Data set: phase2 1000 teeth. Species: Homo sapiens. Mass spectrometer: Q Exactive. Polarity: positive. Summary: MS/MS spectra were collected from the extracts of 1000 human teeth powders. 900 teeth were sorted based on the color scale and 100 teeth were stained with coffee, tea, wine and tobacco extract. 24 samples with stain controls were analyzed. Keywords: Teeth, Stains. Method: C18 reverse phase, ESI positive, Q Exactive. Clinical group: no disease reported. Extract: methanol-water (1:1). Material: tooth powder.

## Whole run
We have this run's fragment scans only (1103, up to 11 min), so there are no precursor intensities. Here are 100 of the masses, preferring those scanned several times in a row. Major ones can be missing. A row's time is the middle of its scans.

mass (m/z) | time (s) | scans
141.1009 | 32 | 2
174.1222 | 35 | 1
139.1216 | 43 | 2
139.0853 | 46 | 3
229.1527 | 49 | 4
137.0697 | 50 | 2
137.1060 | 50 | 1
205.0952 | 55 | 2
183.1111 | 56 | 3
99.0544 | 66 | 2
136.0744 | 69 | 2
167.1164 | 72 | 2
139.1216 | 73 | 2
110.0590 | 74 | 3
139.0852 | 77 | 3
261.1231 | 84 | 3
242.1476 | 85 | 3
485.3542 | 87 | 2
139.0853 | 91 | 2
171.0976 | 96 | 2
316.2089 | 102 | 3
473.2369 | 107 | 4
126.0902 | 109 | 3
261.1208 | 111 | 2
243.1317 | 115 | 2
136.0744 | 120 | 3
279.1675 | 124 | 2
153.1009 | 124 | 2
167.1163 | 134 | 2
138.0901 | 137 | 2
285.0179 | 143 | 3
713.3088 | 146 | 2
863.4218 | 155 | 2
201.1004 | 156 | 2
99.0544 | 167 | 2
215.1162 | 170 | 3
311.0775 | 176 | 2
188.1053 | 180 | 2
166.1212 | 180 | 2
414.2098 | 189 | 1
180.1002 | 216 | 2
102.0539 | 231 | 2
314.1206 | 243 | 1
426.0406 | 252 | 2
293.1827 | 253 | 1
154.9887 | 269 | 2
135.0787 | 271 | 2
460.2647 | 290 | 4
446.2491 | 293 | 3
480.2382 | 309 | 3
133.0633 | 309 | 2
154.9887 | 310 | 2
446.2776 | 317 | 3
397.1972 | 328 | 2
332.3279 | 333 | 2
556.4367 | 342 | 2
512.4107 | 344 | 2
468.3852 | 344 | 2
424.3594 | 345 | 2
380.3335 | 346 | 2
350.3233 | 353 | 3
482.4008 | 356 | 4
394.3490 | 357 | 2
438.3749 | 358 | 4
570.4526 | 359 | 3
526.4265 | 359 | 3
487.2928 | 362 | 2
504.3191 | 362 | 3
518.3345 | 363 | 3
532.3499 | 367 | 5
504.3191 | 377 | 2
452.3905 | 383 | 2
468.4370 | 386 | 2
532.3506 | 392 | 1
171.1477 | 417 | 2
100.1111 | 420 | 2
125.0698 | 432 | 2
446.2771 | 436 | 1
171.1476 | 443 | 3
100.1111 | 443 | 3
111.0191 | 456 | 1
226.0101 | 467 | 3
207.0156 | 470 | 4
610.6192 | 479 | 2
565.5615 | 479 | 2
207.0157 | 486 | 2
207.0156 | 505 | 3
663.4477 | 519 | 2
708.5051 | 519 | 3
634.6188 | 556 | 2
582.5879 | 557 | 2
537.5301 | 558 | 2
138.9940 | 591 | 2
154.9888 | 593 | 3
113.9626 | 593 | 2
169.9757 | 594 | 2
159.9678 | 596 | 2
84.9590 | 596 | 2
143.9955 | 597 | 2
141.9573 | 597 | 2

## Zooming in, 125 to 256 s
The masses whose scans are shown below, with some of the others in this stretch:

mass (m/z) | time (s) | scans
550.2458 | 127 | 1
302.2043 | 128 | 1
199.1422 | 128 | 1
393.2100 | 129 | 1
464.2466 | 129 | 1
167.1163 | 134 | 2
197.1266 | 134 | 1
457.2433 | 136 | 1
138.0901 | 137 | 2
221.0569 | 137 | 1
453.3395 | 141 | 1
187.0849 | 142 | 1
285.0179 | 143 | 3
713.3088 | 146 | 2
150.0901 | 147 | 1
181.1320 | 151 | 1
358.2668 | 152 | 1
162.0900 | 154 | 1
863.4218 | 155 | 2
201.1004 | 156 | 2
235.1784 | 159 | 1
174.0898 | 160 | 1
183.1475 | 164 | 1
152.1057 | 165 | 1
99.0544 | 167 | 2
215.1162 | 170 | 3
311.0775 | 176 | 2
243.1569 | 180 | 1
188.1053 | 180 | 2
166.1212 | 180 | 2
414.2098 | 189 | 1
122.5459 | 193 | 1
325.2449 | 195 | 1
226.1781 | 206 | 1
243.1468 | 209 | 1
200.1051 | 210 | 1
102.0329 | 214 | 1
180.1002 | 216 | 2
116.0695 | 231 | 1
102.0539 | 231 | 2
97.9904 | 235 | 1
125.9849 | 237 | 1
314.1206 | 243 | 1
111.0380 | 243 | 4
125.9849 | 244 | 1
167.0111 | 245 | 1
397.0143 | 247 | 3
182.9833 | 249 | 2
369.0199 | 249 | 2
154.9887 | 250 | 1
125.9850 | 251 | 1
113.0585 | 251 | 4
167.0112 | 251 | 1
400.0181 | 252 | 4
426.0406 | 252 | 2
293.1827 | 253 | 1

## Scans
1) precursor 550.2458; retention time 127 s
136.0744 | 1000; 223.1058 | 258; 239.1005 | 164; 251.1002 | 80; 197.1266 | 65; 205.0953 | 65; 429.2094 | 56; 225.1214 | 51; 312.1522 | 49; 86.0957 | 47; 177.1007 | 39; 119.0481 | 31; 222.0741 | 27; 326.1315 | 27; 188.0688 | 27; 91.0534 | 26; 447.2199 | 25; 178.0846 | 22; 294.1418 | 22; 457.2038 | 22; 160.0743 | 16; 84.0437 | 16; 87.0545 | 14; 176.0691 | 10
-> Likely formula C25H35N5O9 ([M+H]+, ion C25H36N5O9+). Estimated probability 0.99. Class: Polypeptides.
Possible structures for C25H35N5O9 [M+H]+ (probability): CC(C)CC(NC(=O)C1CCC(=O)N1)C(=O)NC(CO)C(=O)NC(Cc1ccc(O)cc1)C(=O)NCC(=O)O (in silico): 0.12 | CCC(C)C(NC(=O)C1CCC(=O)N1)C(=O)NC(CO)C(=O)NC(Cc1ccc(O)cc1)C(=O)NCC(=O)O (in silico): 0.04 | other: 0.84
Assigned peaks: 312.1522: C14H22N3O5+ | 251.1002: C12H15N2O4+ | 239.1005: C11H15N2O4+ | 225.1214: C11H17N2O3+ | 223.1058: C11H15N2O3+ | 205.0953: C11H13N2O2+ | 197.1266: C10H17N2O2+ | 136.0744: C8H10NO+ | 86.0957: C5H12N+

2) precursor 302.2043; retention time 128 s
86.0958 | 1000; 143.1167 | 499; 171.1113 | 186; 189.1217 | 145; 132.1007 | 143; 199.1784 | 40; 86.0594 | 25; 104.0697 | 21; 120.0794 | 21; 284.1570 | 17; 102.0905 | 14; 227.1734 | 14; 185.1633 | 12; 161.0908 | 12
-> Likely formula C14H27N3O4 ([M+H]+, ion C14H28N3O4+). Estimated probability 0.98.
Possible structures for C14H27N3O4 [M+H]+ (probability): CC(C)CC(N)C(=O)NCC(=O)NC(CC(C)C)C(=O)O: 0.13 | Leu-Gly-Ile, CCC(C)C(NC(=O)CNC(=O)C(N)CC(C)C)C(=O)O: 0.08 | Ile-Gly-Leu, CCC(C)C(N)C(=O)NCC(=O)NC(CC(C)C)C(=O)O: 0.07 | Ile-Gly-Ile, CCC(C)C(N)C(=O)NCC(=O)NC(C(=O)O)C(C)CC: 0.05 | other: 0.67
Assigned peaks: 189.1217: C8H17N2O3+ (loss of C6H11NO) | 171.1113: C8H15N2O2+ (loss of C6H13NO2) | 143.1167: C7H15N2O+ (loss of C7H13NO3) | 132.1007: C6H14NO2+ (loss of C8H14N2O2) | 86.0958: C5H12N+

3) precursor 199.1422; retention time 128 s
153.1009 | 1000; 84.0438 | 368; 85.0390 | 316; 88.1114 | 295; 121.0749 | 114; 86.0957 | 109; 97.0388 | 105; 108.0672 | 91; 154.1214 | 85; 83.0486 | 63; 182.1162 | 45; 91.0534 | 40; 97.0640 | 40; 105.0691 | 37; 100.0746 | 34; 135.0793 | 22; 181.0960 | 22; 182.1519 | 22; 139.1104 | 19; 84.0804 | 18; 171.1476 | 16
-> The ion is C10H19N2O2+. Estimated probability 1.00. Class: Carboxylic acids and derivatives.
Assigned peaks: 182.1162: C10H16NO2+ (loss of NH3) | 154.1214: C9H16NO+ (loss of CH3NO) | 153.1009: C8H13N2O+ (loss of C2H6O) | 121.0749: C7H9N2+ | 97.0388: C4H5N2O+ (loss of C6H14O) | 91.0534: C7H7+ | 88.1114: C5H14N+ (loss of C5H5NO2) | 86.0957: C5H12N+ (loss of C5H7NO2) | 85.0390: C3H5N2O+ (loss of C7H14O) | 84.0438: C4H6NO+ (loss of C6H13NO) | 83.0486: C5H7O+ (loss of C5H12N2O)

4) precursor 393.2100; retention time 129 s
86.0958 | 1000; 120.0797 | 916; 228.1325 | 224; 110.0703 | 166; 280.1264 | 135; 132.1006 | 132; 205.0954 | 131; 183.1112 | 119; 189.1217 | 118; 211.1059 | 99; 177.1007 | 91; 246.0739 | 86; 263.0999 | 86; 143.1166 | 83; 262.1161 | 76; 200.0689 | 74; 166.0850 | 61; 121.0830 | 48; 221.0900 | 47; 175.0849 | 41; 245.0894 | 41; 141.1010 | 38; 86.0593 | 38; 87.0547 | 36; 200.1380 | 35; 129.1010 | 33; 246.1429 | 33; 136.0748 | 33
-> Likely formula C19H28N4O5 ([M+H]+, ion C19H29N4O5+). Estimated probability 0.99.
Assigned peaks: 280.1264: C13H18N3O4+ (loss of C6H11NO) | 263.0999: C13H15N2O4+ (loss of C6H14N2O) | 262.1161: C13H16N3O3+ (loss of C6H13NO2) | 246.0739: C13H12NO4+ (loss of C6H17N3O) | 245.0894: C13H13N2O3+ (loss of C6H16N2O2) | 228.1325: C10H18N3O3+ (loss of C9H11NO2) | 221.0900: C11H13N2O3+ (loss of C8H16N2O2) | 211.1059: C10H15N2O3+ (loss of C9H14N2O2) | 205.0954: C11H13N2O2+ (loss of C8H16N2O3) | 200.0689: C12H10NO2+ (loss of C7H19N3O3) | 189.1217: C8H17N2O3+ | 183.1112: C9H15N2O2+ | 177.1007: C10H13N2O+ | 175.0849: C10H11N2O+ | 166.0850: C9H12NO2+ | 143.1166: C7H15N2O+ | 132.1006: C6H14NO2+ | 120.0797: C8H10N+ | 110.0703: C5H8N3+ | 86.0958: C5H12N+

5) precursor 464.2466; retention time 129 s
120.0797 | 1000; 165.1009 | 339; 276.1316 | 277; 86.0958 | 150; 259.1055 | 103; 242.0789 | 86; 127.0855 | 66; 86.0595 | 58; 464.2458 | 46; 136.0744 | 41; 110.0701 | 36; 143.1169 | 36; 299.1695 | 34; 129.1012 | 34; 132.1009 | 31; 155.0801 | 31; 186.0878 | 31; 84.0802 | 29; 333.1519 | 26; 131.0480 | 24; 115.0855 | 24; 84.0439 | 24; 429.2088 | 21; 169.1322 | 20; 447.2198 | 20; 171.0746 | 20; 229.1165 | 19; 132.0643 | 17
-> Likely formula C22H33N5O6 ([M+H]+, ion C22H34N5O6+). Estimated probability 0.99.
Assigned peaks: 464.2458: C22H34N5O6+ (precursor) | 276.1316: C14H18N3O3+ (loss of C8H16N2O3) | 259.1055: C14H15N2O3+ | 242.0789: C14H12NO3+ | 165.1009: C9H13N2O+ | 136.0744: C8H10NO+ | 127.0855: C6H11N2O+ | 120.0797: C8H10N+ | 86.0958: C5H12N+ | 86.0595: C4H8NO+

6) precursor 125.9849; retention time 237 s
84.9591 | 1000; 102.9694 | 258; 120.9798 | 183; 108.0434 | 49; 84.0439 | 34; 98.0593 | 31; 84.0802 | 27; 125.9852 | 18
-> Likely calcium adduct ion: CaC3H4NO2+. Estimated probability 0.65.

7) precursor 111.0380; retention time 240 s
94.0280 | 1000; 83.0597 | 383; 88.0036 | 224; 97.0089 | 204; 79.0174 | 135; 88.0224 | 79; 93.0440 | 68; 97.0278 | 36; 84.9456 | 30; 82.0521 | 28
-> Formula: undetermined. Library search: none.

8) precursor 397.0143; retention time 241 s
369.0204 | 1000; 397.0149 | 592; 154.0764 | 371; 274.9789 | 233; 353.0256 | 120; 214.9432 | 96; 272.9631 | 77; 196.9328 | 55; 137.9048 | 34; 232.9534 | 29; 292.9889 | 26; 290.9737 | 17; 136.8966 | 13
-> Mass differences fit CO to 369.0204, CO2 to 353.0256. Tentative formulas, best first: C19H14BrN2O3+ 0.47. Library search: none.

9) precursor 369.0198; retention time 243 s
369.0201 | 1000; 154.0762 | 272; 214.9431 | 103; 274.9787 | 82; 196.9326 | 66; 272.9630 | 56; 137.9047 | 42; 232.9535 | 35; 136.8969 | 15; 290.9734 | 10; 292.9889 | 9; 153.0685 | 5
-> Reads as inorganic or metal-containing ion. Estimated probability 0.80.

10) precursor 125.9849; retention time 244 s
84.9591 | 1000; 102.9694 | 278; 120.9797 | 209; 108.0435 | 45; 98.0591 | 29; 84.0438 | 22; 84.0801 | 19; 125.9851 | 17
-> Likely calcium adduct ion: CaC3H4NO2+. Estimated probability 0.65.

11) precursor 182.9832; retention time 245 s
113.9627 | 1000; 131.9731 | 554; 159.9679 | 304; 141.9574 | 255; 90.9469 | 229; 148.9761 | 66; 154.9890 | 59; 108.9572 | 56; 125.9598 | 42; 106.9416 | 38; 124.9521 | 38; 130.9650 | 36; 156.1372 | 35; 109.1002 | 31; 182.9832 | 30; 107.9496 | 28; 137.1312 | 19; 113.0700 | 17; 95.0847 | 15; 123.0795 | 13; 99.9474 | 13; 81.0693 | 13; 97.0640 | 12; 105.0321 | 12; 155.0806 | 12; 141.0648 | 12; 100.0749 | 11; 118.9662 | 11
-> Reads as inorganic or metal-containing ion. Estimated probability 0.80.

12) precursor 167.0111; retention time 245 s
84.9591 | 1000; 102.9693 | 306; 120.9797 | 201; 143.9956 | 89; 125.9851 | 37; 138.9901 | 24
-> Reads as inorganic or metal-containing ion. Estimated probability 0.80.

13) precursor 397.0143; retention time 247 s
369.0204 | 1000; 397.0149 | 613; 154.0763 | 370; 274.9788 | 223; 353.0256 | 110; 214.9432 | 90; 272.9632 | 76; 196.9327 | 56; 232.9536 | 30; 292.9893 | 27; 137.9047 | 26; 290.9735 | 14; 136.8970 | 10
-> Mass differences fit CO to 369.0204, CO2 to 353.0256. Tentative formulas, best first: C19H14BrN2O3+ 0.47. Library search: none.

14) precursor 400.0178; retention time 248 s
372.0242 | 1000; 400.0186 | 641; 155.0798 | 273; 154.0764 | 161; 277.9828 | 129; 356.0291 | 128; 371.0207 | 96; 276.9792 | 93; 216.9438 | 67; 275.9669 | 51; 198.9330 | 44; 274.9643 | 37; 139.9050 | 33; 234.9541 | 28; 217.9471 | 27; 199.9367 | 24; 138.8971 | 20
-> Mass differences fit CO to 372.0242, CO2 to 356.0291. By mass alone: 155.0798 C7H11N2O2+. Formula: undetermined. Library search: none.

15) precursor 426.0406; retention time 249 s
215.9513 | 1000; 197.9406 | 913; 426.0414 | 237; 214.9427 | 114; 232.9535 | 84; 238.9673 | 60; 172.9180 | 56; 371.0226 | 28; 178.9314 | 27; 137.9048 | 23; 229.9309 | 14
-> Reads as inorganic or metal-containing ion. Estimated probability 0.80.

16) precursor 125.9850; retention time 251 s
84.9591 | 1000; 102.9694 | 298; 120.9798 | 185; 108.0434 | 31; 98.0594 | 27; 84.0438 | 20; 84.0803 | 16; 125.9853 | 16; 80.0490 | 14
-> Likely calcium adduct ion: CaC3H4NO2+. Estimated probability 0.65.

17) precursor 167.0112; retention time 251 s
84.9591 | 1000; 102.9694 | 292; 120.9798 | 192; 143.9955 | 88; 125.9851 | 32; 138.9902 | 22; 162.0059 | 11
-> Reads as inorganic or metal-containing ion. Estimated probability 0.80.

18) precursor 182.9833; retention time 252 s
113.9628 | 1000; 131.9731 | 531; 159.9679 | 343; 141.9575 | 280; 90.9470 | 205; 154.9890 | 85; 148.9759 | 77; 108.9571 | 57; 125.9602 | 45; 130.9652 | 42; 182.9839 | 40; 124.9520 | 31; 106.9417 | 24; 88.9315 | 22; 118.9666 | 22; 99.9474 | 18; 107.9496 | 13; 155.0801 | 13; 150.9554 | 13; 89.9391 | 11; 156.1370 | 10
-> Reads as inorganic or metal-containing ion. Estimated probability 0.80.

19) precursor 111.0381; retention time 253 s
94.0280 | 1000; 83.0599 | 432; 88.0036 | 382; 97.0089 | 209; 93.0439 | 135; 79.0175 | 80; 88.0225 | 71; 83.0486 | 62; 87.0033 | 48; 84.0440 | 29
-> Formula: undetermined. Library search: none.

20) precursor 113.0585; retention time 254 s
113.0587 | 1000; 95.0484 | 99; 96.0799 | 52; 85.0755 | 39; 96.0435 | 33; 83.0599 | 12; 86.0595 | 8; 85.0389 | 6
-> Likely formula C6H8O2 ([M+H]+, ion C6H9O2+).

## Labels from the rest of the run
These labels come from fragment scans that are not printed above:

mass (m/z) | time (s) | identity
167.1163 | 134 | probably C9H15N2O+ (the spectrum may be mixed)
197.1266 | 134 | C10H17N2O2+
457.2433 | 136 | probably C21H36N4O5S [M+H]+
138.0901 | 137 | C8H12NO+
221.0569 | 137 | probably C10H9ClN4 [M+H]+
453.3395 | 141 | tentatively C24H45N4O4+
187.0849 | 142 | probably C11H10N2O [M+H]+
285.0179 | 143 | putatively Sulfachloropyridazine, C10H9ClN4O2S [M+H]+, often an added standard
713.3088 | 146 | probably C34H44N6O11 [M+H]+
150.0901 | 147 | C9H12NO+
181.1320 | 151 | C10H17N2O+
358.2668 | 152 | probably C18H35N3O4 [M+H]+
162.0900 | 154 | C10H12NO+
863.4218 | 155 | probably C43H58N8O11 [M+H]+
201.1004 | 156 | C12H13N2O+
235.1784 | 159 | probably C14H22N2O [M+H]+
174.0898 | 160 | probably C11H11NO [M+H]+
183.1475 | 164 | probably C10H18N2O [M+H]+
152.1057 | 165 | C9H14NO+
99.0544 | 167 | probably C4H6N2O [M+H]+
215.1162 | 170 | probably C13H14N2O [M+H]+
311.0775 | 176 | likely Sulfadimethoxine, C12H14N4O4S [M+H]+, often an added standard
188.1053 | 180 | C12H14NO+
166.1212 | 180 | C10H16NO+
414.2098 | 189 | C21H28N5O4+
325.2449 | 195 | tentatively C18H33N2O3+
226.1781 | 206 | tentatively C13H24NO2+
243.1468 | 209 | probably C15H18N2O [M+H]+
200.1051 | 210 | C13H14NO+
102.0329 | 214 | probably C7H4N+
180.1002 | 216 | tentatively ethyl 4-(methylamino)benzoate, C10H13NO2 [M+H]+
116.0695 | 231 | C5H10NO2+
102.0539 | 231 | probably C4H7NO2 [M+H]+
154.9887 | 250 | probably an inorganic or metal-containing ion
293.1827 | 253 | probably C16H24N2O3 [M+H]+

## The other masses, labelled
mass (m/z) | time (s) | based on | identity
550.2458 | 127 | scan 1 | probably C25H35N5O9 [M+H]+
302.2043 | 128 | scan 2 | probably C14H27N3O4 [M+H]+
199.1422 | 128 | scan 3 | C10H19N2O2+
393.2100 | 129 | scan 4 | probably C19H28N4O5 [M+H]+
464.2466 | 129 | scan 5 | probably C22H33N5O6 [M+H]+
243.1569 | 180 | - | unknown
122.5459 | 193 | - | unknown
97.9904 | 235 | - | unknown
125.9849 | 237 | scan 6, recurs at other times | probably a calcium adduct ion (perhaps background, or a peak's tail)
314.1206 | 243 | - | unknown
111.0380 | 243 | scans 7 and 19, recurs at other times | unknown (perhaps background, or a peak's tail)
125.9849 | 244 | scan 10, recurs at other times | probably a calcium adduct ion (perhaps background, or a peak's tail)
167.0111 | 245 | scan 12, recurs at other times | probably an inorganic or metal-containing ion (perhaps background, or a peak's tail)
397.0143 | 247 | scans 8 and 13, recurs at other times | unknown (perhaps background, or a peak's tail)
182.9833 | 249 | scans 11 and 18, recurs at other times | probably an inorganic or metal-containing ion (perhaps background, or a peak's tail)
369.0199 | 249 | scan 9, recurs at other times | probably an inorganic or metal-containing ion (perhaps background, or a peak's tail)
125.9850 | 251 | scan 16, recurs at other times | probably a calcium adduct ion (perhaps background, or a peak's tail)
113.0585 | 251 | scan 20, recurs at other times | probably C6H8O2 [M+H]+ (perhaps background, or a peak's tail)
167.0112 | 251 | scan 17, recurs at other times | probably an inorganic or metal-containing ion (perhaps background, or a peak's tail)
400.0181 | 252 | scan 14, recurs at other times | unknown (perhaps background, or a peak's tail)
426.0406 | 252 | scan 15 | probably an inorganic or metal-containing ion